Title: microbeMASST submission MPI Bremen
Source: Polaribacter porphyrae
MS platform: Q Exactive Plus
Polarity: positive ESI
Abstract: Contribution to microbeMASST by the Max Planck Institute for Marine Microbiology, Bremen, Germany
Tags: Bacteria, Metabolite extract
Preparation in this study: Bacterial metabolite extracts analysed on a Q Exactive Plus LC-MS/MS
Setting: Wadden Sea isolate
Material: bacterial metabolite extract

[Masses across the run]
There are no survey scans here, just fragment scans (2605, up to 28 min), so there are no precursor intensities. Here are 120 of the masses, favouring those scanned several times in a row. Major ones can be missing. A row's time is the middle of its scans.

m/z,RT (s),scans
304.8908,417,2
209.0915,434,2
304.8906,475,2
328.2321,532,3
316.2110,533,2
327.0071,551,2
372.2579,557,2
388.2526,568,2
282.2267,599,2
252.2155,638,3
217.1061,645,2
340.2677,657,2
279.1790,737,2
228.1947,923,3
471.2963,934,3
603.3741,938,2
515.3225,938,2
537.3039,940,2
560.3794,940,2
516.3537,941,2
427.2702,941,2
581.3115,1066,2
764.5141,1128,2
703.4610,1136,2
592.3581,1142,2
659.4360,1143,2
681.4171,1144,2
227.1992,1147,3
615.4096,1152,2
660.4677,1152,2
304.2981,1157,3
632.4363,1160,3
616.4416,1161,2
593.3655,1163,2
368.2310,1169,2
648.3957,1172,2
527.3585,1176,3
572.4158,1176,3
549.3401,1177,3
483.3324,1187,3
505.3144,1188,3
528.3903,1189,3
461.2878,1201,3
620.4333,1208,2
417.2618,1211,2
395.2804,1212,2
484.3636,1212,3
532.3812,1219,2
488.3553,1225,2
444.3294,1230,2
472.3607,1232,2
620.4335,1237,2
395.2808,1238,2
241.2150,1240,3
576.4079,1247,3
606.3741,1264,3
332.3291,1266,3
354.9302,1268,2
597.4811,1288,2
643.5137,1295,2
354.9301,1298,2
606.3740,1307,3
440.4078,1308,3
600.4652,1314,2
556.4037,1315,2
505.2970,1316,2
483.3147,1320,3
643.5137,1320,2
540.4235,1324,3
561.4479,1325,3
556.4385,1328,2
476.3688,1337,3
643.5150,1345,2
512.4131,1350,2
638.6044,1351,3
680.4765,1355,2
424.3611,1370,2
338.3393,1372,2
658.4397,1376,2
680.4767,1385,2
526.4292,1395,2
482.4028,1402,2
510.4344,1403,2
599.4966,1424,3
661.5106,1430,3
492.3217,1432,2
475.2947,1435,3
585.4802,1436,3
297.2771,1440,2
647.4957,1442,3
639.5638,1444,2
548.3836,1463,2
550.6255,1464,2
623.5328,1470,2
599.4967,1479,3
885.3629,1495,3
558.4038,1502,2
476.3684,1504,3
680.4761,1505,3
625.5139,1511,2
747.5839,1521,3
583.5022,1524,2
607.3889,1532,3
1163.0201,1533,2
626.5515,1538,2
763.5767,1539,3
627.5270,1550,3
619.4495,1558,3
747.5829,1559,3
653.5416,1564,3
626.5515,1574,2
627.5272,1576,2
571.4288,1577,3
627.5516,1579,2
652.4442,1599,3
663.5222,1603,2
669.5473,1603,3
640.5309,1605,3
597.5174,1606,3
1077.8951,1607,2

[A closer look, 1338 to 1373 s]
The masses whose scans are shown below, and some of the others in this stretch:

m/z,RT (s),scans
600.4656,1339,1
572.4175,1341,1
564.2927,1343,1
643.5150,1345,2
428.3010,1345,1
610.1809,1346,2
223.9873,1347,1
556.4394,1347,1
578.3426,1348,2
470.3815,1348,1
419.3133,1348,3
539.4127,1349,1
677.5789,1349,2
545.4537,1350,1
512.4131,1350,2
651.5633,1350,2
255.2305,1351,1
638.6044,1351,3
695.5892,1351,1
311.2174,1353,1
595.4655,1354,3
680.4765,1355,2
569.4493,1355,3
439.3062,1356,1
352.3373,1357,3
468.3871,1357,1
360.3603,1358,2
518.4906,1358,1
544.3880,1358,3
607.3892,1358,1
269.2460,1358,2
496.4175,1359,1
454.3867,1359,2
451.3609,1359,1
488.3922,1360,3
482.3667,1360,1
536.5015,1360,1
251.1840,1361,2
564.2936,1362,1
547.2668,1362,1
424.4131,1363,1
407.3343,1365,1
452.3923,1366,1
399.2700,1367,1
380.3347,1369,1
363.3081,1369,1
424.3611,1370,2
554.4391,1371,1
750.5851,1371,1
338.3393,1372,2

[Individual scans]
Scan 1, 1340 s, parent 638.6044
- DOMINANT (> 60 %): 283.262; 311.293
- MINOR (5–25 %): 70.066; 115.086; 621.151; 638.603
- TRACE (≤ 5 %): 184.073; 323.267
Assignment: Ion formula probably C40H80NO4+.

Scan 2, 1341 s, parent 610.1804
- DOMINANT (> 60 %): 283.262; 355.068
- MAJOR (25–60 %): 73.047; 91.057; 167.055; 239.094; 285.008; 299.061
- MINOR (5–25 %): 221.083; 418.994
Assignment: Reads as siloxane background ion.

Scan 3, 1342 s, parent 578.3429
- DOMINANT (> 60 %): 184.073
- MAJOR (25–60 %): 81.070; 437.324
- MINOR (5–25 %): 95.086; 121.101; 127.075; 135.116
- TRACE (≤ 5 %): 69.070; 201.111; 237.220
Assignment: Composition C28H53NO9P+; not identified further.
Annotated peaks: 437.324: C26H45O5+ | 237.220: C16H29O+ | 201.111: C10H17O4+ | 184.073: C5H15NO4P+ | 135.116: C10H15+ | 127.075: C7H11O2+ | 121.101: C9H13+ | 95.086: C7H11+ | 81.070: C6H9+ | 69.070: C5H9+

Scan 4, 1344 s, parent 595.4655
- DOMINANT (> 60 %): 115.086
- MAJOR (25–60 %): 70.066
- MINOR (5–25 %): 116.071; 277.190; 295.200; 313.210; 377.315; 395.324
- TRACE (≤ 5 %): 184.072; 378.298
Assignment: Ion C34H63N2O6+, likely [M+H]+ of C34H62N2O6; structure open.
Annotated peaks: 377.315: C23H41N2O2+ | 295.200: C16H27N2O3+ | 277.190: C16H25N2O2+ | 116.071: C5H10NO2+ | 115.086: C5H11N2O+ | 70.066: C4H8N+

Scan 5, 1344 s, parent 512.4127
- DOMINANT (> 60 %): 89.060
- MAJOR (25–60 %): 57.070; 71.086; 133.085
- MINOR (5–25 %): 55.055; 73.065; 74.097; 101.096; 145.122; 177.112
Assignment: [M+NH4]+ of C26H54O8; probably Dodecylheptaglycol, CCCCCCCCCCCCOCCOCCOCCOCCOCCOCCOCCO or a near isomer. Likely class: Organooxygen compounds.
Annotated peaks: 177.112: C8H17O4+ | 145.122: C8H17O2+ | 133.085: C6H13O3+ | 101.096: C6H13O+ | 89.060: C4H9O2+ | 73.065: C4H9O+ | 71.086: C5H11+ | 57.070: C4H9+ | 55.055: C4H7+

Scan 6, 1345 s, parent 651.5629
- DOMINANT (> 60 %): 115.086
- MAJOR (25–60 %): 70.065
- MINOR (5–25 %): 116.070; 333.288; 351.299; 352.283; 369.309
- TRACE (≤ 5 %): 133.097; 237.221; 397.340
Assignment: Ion C39H75N2O5+, likely [M+H]+ of C39H74N2O5; structure open. Likely class: Carboxylic acids and derivatives.
Candidates for C39H74N2O5 [M+H]+, with the chance of each: CCCCCCCCC=CCCCCCCCC(=O)OC(CCCCCCCCCCCCC)CC(=O)NC(CCCN)C(=O)O (in silico): 0.09 | CCCCCCCCC=CCCCCCCCC(=O)OC(CCCCCCCC)CCCCCCC(=O)NC(CCCN)C(=O)O: 0.07 | something else: 0.84
Annotated peaks: 369.309: C21H41N2O3+ | 352.283: C21H38NO3+ | 351.299: C21H39N2O2+ | 333.288: C21H37N2O+ | 116.070: C5H10NO2+ | 115.086: C5H11N2O+ | 70.065: C4H8N+

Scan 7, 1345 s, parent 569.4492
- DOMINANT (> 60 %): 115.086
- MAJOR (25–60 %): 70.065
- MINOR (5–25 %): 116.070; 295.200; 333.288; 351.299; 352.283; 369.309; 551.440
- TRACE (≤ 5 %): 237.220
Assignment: Ion C32H61N2O6+, likely [M+H]+ of C32H60N2O6; structure open. Likely class: Carboxylic acids and derivatives.
Annotated peaks: 551.440: C32H59N2O5+ (loss of H2O) | 352.283: C21H38NO3+ | 351.299: C21H39N2O2+ | 333.288: C21H37N2O+ | 295.200: C16H27N2O3+ | 237.220: C16H29O+ | 116.070: C5H10NO2+ | 115.086: C5H11N2O+ | 70.065: C4H8N+

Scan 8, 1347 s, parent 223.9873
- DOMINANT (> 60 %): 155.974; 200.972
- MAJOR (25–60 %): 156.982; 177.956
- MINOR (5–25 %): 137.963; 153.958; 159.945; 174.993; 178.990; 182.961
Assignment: Reads as inorganic or metal-containing ion.

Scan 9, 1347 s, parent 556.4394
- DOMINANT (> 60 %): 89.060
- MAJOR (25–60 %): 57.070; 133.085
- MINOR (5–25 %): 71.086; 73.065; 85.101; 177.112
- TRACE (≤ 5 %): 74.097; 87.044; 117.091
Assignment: [M+NH4]+ of C28H58O9; probably Octaethylene glycol monododecyl ether, CCCCCCCCCCCCOCCOCCOCCOCCOCCOCCOCCOCCO or a near isomer. Likely class: Organooxygen compounds.
Annotated peaks: 177.112: C8H17O4+ | 133.085: C6H13O3+ | 89.060: C4H9O2+ | 87.044: C4H7O2+ | 85.101: C6H13+ | 73.065: C4H9O+ | 71.086: C5H11+ | 57.070: C4H9+

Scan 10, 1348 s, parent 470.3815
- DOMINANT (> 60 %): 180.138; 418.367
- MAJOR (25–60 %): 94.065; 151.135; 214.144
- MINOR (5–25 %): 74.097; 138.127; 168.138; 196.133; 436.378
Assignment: Ion formula probably C27H52NO5+.
Annotated peaks: 214.144: C11H20NO3+ | 196.133: C11H18NO2+ | 180.138: C11H18NO+ | 168.138: C10H18NO+ | 138.127: C9H16N+ | 94.065: C6H8N+ | 74.097: C4H12N+

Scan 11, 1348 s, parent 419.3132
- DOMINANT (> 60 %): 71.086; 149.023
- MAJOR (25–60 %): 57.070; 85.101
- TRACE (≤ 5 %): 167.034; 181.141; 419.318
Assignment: Level 4: C26H43O4+.
Annotated peaks: 419.318: C26H43O4+ precursor | 149.023: C8H5O3+ | 85.101: C6H13+ | 71.086: C5H11+ | 57.070: C4H9+

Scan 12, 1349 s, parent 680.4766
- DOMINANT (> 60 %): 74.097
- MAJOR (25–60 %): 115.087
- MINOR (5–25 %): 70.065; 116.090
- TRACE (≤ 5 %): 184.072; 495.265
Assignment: Composition C42H67NO4P+; not identified further. Another ion of the same compound would help confirm this.
Annotated peaks: 184.072: C5H15NO4P+

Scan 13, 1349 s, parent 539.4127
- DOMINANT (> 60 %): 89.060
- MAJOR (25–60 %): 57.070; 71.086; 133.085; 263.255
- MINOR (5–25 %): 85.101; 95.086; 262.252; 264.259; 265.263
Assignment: Appears at about the same time as scan 9, and the two masses fit one molecule, C28H58O9, as [M+NH4]+ there and [M+H]+ here. Tentatively Octaethylene glycol monododecyl ether, CCCCCCCCCCCCOCCOCCOCCOCCOCCOCCOCCOCCO or a related isomer (C28H58O9, [M+H]+). Likely class: Organooxygen compounds.
Annotated peaks: 133.085: C6H13O3+ | 95.086: C7H11+ | 89.060: C4H9O2+ | 85.101: C6H13+ | 71.086: C5H11+ | 57.070: C4H9+

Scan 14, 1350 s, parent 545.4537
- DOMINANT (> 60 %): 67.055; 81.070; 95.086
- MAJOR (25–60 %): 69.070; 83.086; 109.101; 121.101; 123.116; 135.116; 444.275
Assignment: Ion formula probably C35H61O4+.
Annotated peaks: 135.116: C10H15+ | 123.116: C9H15+ | 121.101: C9H13+ | 109.101: C8H13+ | 95.086: C7H11+ | 83.086: C6H11+ | 81.070: C6H9+ | 69.070: C5H9+ | 67.055: C5H7+

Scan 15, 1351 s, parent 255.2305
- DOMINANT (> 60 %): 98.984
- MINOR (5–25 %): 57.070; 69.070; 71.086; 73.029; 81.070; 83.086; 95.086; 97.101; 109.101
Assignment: Composition C16H31O2+; not identified further. Much of the strong signal is not assigned to this ion.

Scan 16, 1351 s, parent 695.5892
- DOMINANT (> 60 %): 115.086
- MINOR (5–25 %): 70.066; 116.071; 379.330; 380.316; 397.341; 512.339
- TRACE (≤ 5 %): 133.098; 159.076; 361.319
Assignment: Ion formula probably C41H79N2O6+.
Annotated peaks: 397.341: C23H45N2O3+ | 380.316: C23H42NO3+ | 159.076: C6H11N2O3+ | 116.071: C5H10NO2+ | 115.086: C5H11N2O+ | 70.066: C4H8N+

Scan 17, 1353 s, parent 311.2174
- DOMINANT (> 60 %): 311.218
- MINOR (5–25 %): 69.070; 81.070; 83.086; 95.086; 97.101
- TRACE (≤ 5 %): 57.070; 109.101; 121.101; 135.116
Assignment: Ion C16H32NaO4+, likely [M+Na]+ of C16H32O4; structure open. Another ion of the same compound would help confirm this.
Annotated peaks: 311.218: C16H32NaO4+ precursor | 135.116: C10H15+ | 121.101: C9H13+ | 109.101: C8H13+ | 97.101: C7H13+ | 95.086: C7H11+ | 83.086: C6H11+ | 81.070: C6H9+ | 69.070: C5H9+ | 57.070: C4H9+

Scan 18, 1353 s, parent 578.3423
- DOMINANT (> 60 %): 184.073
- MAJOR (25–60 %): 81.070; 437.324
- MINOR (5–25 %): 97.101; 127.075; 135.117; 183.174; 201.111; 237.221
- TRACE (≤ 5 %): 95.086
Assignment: Composition C28H53NO9P+; not identified further. Likely class: Glycerophospholipids.
Annotated peaks: 437.324: C26H45O5+ | 237.221: C16H29O+ | 201.111: C10H17O4+ | 184.073: C5H15NO4P+ | 183.174: C12H23O+ | 135.117: C10H15+ | 127.075: C7H11O2+ | 97.101: C7H13+ | 95.086: C7H11+ | 81.070: C6H9+

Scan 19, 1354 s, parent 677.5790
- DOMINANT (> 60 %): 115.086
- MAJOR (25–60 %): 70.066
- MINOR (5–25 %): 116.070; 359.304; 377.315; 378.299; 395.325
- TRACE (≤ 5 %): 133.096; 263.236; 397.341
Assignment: Ion C41H77N2O5+, likely [M+H]+ of C41H76N2O5; structure open. Likely class: Carboxylic acids and derivatives.
Candidates for C41H76N2O5 [M+H]+, with the chance of each: CCCCCCCCC=CCCCCCCCC(=O)OC(C=CCCCCCCCC)CCCCCCC(=O)NC(CCCN)C(=O)O: 0.06 | CCCCCCCCC=CCCCCCCCC(=O)OC(CCCCCC=CCCCCCCCC)CC(=O)NC(CCCN)C(=O)O (in silico): 0.05 | something else: 0.89
Annotated peaks: 397.341: C23H45N2O3+ | 395.325: C23H43N2O3+ | 378.299: C23H40NO3+ | 377.315: C23H41N2O2+ | 359.304: C23H39N2O+ | 263.236: C18H31O+ | 116.070: C5H10NO2+ | 115.086: C5H11N2O+ | 70.066: C4H8N+

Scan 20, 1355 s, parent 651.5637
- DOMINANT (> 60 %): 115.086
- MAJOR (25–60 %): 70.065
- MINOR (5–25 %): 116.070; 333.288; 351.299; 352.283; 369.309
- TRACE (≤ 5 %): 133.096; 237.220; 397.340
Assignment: Ion C39H75N2O5+, likely [M+H]+ of C39H74N2O5; structure open. Likely class: Carboxylic acids and derivatives.
Candidates for C39H74N2O5 [M+H]+, with the chance of each: CCCCCCCCC=CCCCCCCCC(=O)OC(CCCCCCCCCCCCC)CC(=O)NC(CCCN)C(=O)O (in silico): 0.09 | CCCCCCCCC=CCCCCCCCC(=O)OC(CCCCCCCC)CCCCCCC(=O)NC(CCCN)C(=O)O: 0.07 | something else: 0.84
Annotated peaks: 369.309: C21H41N2O3+ | 352.283: C21H38NO3+ | 351.299: C21H39N2O2+ | 237.220: C16H29O+ | 116.070: C5H10NO2+ | 115.086: C5H11N2O+ | 70.065: C4H8N+

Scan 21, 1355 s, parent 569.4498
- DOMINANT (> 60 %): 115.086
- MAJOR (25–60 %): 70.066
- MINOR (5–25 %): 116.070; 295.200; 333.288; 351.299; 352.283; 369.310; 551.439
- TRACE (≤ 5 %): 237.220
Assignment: Ion C32H61N2O6+, likely [M+H]+ of C32H60N2O6; structure open. Likely class: Carboxylic acids and derivatives.
Annotated peaks: 551.439: C32H59N2O5+ (loss of H2O) | 369.310: C21H41N2O3+ | 351.299: C21H39N2O2+ | 333.288: C21H37N2O+ | 295.200: C16H27N2O3+ | 237.220: C16H29O+ | 116.070: C5H10NO2+ | 115.086: C5H11N2O+ | 70.066: C4H8N+

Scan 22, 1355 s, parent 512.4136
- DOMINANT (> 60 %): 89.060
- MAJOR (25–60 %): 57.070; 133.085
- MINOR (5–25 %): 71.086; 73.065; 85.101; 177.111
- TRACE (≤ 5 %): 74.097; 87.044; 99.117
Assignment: Tentatively Dodecylheptaglycol, CCCCCCCCCCCCOCCOCCOCCOCCOCCOCCOCCO or a related isomer (C26H54O8, [M+NH4]+). Likely class: Organooxygen compounds.
Annotated peaks: 177.111: C8H17O4+ | 133.085: C6H13O3+ | 89.060: C4H9O2+ | 87.044: C4H7O2+ | 85.101: C6H13+ | 73.065: C4H9O+ | 71.086: C5H11+ | 57.070: C4H9+

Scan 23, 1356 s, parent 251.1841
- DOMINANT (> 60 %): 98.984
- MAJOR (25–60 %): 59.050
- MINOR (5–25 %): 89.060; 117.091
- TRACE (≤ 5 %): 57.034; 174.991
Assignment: Composition C12H27O5+; not identified further. Much of the strong signal is not assigned to this ion.

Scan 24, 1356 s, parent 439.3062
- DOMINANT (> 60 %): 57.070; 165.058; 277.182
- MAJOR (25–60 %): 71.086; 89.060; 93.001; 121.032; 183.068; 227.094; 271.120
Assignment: By mass alone: 89.060 C4H9O2+, 71.086 C5H11+. Often a marker: 89.060 (polyethylene glycol unit); isomers are possible. Formula: undetermined. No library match.

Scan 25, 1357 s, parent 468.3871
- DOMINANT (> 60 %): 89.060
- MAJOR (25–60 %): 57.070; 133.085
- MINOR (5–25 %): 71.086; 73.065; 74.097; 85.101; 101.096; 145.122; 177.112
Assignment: Tentatively Hexaethylene glycol monododecyl ether, CCCCCCCCCCCCOCCOCCOCCOCCOCCOCCO or a related isomer (C24H50O7, [M+NH4]+). Likely class: Organooxygen compounds.
Annotated peaks: 145.122: C8H17O2+ | 101.096: C6H13O+ | 85.101: C6H13+ | 73.065: C4H9O+ | 71.086: C5H11+ | 57.070: C4H9+

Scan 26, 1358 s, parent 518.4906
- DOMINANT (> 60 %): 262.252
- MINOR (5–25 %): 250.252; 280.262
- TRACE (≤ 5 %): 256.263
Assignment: Ion C34H64NO2+, likely [M+H-H2O]+ of C34H65NO3; structure open.
Annotated peaks: 280.262: C18H34NO+ | 262.252: C18H32N+ | 250.252: C17H32N+

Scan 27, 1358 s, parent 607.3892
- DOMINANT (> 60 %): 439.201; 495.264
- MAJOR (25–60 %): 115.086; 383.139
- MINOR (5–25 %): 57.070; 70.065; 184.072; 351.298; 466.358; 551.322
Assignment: Ion formula probably C31H56N2NaO8+. Another ion of the same compound would help confirm this.

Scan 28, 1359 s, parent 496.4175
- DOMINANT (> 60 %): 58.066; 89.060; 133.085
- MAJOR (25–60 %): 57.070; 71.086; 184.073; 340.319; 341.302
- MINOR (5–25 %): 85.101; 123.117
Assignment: By mass alone: 133.085 C6H13O3+, 123.117 C9H15+, 89.060 C4H9O2+, 85.101 C6H13+, 71.086 C5H11+, 57.070 C4H9+. Often a marker: 133.085 (polyethylene glycol unit), 89.060 (polyethylene glycol unit); isomers are possible. Formula: undetermined. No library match.

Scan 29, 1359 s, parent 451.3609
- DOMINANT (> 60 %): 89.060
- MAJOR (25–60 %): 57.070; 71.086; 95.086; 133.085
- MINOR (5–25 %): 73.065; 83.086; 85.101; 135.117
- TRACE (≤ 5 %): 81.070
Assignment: Appears at about the same time as scan 25, and together they fit one molecule, C24H50O7, as [M+NH4]+ there and [M+H]+ here. Tentatively Hexaethylene glycol monododecyl ether, CCCCCCCCCCCCOCCOCCOCCOCCOCCOCCO or a related isomer (C24H50O7, [M+H]+).
Annotated peaks: 135.117: C10H15+ | 95.086: C7H11+ | 85.101: C6H13+ | 83.086: C6H11+ | 81.070: C6H9+ | 73.065: C4H9O+ | 71.086: C5H11+ | 57.070: C4H9+

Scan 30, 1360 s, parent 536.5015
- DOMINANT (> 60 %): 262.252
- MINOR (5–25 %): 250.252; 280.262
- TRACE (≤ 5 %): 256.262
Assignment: Ion C34H66NO3+, likely [M+H]+ of C34H65NO3; structure open. Likely class: Sphingolipids.
Annotated peaks: 280.262: C18H34NO+ | 262.252: C18H32N+ | 250.252: C17H32N+

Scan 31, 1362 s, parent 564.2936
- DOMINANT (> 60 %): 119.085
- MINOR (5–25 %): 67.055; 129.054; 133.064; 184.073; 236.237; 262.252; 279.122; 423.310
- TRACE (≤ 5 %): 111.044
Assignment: Ion formula probably C33H42NO7+.
Annotated peaks: 279.122: C15H19O5+ | 262.252: C18H32N+ | 236.237: C16H30N+ | 133.064: C9H9O+ | 129.054: C6H9O3+ | 119.085: C9H11+ | 67.055: C5H7+

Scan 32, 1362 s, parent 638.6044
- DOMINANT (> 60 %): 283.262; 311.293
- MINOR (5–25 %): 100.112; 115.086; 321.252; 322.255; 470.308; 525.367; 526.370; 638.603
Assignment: Ion formula probably C40H80NO4+.
Annotated peaks: 638.603: C40H80NO4+ precursor | 311.293: C20H39O2+ | 283.262: C18H35O2+ | 100.112: C6H14N+

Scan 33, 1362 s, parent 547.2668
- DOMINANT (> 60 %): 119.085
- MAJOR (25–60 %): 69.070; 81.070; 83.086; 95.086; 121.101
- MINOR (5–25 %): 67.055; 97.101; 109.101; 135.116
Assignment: By mass alone: 135.116 C10H15+, 121.101 C9H13+, 119.085 C9H11+, 109.101 C8H13+, 97.101 C7H13+, 95.086 C7H11+, 83.086 C6H11+, 81.070 C6H9+. Ranked ion formulas (unconfirmed): C33H39O7+, score 0.32. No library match.

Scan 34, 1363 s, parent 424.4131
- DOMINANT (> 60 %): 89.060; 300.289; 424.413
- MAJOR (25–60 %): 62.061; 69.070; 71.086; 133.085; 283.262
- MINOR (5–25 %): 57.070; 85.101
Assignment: Ion formula probably C27H54NO2+.
Annotated peaks: 424.413: C27H54NO2+ precursor | 300.289: C18H38NO2+ | 85.101: C6H13+ | 71.086: C5H11+ | 69.070: C5H9+ | 62.061: C2H8NO+ | 57.070: C4H9+

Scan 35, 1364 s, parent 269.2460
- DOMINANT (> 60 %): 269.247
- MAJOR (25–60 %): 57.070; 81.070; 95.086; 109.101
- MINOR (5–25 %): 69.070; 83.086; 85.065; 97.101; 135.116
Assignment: Composition C17H33O2+; not identified further.
Annotated peaks: 269.247: C17H33O2+ precursor | 135.116: C10H15+ | 109.101: C8H13+ | 97.101: C7H13+ | 95.086: C7H11+ | 85.065: C5H9O+ | 83.086: C6H11+ | 81.070: C6H9+ | 69.070: C5H9+ | 57.070: C4H9+

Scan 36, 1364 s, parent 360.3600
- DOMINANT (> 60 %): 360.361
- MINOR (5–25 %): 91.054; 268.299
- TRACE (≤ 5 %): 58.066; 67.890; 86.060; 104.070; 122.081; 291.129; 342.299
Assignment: Cetalkonium, CCCCCCCCCCCCCCCC[N+](C)(C)Cc1ccccc1 or a close isomer (C25H46N, [M]+). Likely class: Benzene and substituted derivatives.
Annotated peaks: 360.361: C25H46N+ precursor | 268.299: C18H38N+ (loss of C7H8) | 91.054: C7H7+ | 58.066: C3H8N+

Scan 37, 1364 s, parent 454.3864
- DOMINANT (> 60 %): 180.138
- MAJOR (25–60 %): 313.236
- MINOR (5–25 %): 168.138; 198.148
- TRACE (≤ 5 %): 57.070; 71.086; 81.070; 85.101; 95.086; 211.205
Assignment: Ion formula probably C27H52NO4+.
Annotated peaks: 313.236: C18H33O4+ | 198.148: C11H20NO2+ | 180.138: C11H18NO+ | 168.138: C10H18NO+ | 95.086: C7H11+

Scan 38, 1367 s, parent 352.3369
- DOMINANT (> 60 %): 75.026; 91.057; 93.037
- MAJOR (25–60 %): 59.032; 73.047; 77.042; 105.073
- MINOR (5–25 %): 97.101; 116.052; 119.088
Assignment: By mass alone: 97.101 C7H13+. Formula: undetermined. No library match.

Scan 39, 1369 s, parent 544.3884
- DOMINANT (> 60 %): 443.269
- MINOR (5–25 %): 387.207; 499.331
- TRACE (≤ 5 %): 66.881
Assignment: Precursor loses C2H7N to 499.331. Ranked ion formulas (unconfirmed): C33H55NO3P+, score 0.10. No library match.

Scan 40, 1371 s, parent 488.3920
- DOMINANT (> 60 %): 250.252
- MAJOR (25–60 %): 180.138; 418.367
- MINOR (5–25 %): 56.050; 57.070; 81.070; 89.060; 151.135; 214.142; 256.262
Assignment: Ion formula probably C27H54NO6+. This spectrum alone may not be enough to confirm it.
Annotated peaks: 256.262: C16H34NO+ | 250.252: C17H32N+ | 214.142: C11H20NO3+ | 180.138: C11H18NO+ | 81.070: C6H9+ | 57.070: C4H9+

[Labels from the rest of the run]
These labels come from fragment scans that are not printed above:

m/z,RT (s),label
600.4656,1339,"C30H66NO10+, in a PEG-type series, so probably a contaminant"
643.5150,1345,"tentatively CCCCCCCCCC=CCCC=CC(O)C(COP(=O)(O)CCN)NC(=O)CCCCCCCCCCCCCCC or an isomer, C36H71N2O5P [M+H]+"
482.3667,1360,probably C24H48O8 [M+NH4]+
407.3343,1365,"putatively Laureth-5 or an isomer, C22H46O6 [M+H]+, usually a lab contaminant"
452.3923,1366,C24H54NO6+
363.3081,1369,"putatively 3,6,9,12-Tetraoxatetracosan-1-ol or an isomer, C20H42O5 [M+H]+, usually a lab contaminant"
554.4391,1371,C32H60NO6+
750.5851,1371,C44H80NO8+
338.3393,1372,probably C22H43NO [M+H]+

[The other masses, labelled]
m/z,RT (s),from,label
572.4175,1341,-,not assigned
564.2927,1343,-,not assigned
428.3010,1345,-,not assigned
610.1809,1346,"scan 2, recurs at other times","probably a siloxane background ion (perhaps background, or a peak's tail)"
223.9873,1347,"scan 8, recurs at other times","probably an inorganic or metal-containing ion (perhaps background, or a peak's tail)"
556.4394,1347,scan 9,"likely Octaethylene glycol monododecyl ether or an isomer, C28H58O9 [M+NH4]+, usually a lab contaminant"
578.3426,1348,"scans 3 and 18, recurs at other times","C28H53NO9P+ (perhaps background, or a peak's tail)"
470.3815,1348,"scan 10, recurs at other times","tentatively C27H52NO5+ (perhaps background, or a peak's tail)"
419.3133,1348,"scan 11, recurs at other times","C26H43O4+ (perhaps background, or a peak's tail)"
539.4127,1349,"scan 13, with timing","probably [M+H]+ of the molecule that gives 556.4394 (likely Octaethylene glycol monododecyl ether or an isomer), usually a lab contaminant"
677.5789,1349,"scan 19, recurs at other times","probably C41H76N2O5 [M+H]+ (perhaps background, or a peak's tail)"
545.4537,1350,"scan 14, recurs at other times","tentatively C35H61O4+ (perhaps background, or a peak's tail)"
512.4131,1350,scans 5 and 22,"likely Dodecylheptaglycol or an isomer, C26H54O8 [M+NH4]+, usually a lab contaminant"
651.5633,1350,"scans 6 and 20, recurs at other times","probably C39H74N2O5 [M+H]+ (perhaps background, or a peak's tail)"
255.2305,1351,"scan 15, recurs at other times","probably C16H31O2+ (the spectrum may be mixed) (perhaps background, or a peak's tail)"
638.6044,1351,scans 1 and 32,tentatively C40H80NO4+
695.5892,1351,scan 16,tentatively C41H79N2O6+
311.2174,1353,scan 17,probably C16H32O4 [M+Na]+
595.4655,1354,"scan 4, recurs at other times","probably C34H62N2O6 [M+H]+ (perhaps background, or a peak's tail)"
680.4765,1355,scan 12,probably C42H67NO4P+
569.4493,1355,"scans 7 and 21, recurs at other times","probably C32H60N2O6 [M+H]+ (perhaps background, or a peak's tail)"
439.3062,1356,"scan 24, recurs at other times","not assigned (perhaps background, or a peak's tail)"
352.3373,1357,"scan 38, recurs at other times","not assigned (perhaps background, or a peak's tail)"
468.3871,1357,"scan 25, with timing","probably [M+NH4]+ of the molecule that gives 451.3609 (tentatively Hexaethylene glycol monododecyl ether or an isomer), usually a lab contaminant"
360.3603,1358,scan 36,"Cetalkonium or an isomer, C25H46N [M]+, usually a lab contaminant"
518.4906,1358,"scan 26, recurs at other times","probably C34H65NO3 [M+H-H2O]+ (perhaps background, or a peak's tail)"
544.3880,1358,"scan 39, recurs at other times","not assigned (perhaps background, or a peak's tail)"
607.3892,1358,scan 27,tentatively C31H56N2NaO8+
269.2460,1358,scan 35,C17H33O2+
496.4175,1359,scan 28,not assigned
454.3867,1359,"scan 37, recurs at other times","tentatively C27H52NO4+ (perhaps background, or a peak's tail)"
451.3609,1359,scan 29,"tentatively Hexaethylene glycol monododecyl ether or an isomer, C24H50O7 [M+H]+, usually a lab contaminant"
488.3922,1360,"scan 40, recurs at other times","tentatively C27H54NO6+ (perhaps background, or a peak's tail)"
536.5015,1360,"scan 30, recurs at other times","probably C34H65NO3 [M+H]+ (perhaps background, or a peak's tail)"
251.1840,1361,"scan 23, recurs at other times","probably C12H27O5+ (the spectrum may be mixed) (perhaps background, or a peak's tail)"
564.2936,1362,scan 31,tentatively C33H42NO7+
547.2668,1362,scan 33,not assigned
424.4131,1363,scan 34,tentatively C27H54NO2+
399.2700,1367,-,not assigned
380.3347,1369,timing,"probably [M+NH4]+ of the molecule that gives 363.3081 (putatively 3,6,9,12-Tetraoxatetracosan-1-ol or an isomer), usually a lab contaminant"
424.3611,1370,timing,"probably [M+NH4]+ of the molecule that gives 407.3343 (putatively Laureth-5 or an isomer), usually a lab contaminant"

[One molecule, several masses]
- At 1347 s, 2 masses probably come from one molecule, likely Octaethylene glycol monododecyl ether or an isomer (C28H58O9), usually a lab contaminant: 556.4394 [M+NH4]+ and 539.4127 [M+H]+.
- At 1359 s, 2 masses probably come from one molecule, tentatively Hexaethylene glycol monododecyl ether or an isomer (C24H50O7), usually a lab contaminant: 451.3609 [M+H]+ and 468.3871 [M+NH4]+.
- At 1365 s, 2 masses probably come from one molecule, putatively Laureth-5 or an isomer (C22H46O6), usually a lab contaminant: 407.3343 [M+H]+ and 424.3611 [M+NH4]+.
- At 1369 s, 2 masses probably come from one molecule, putatively 3,6,9,12-Tetraoxatetracosan-1-ol or an isomer (C20H42O5), usually a lab contaminant: 363.3081 [M+H]+ and 380.3347 [M+NH4]+.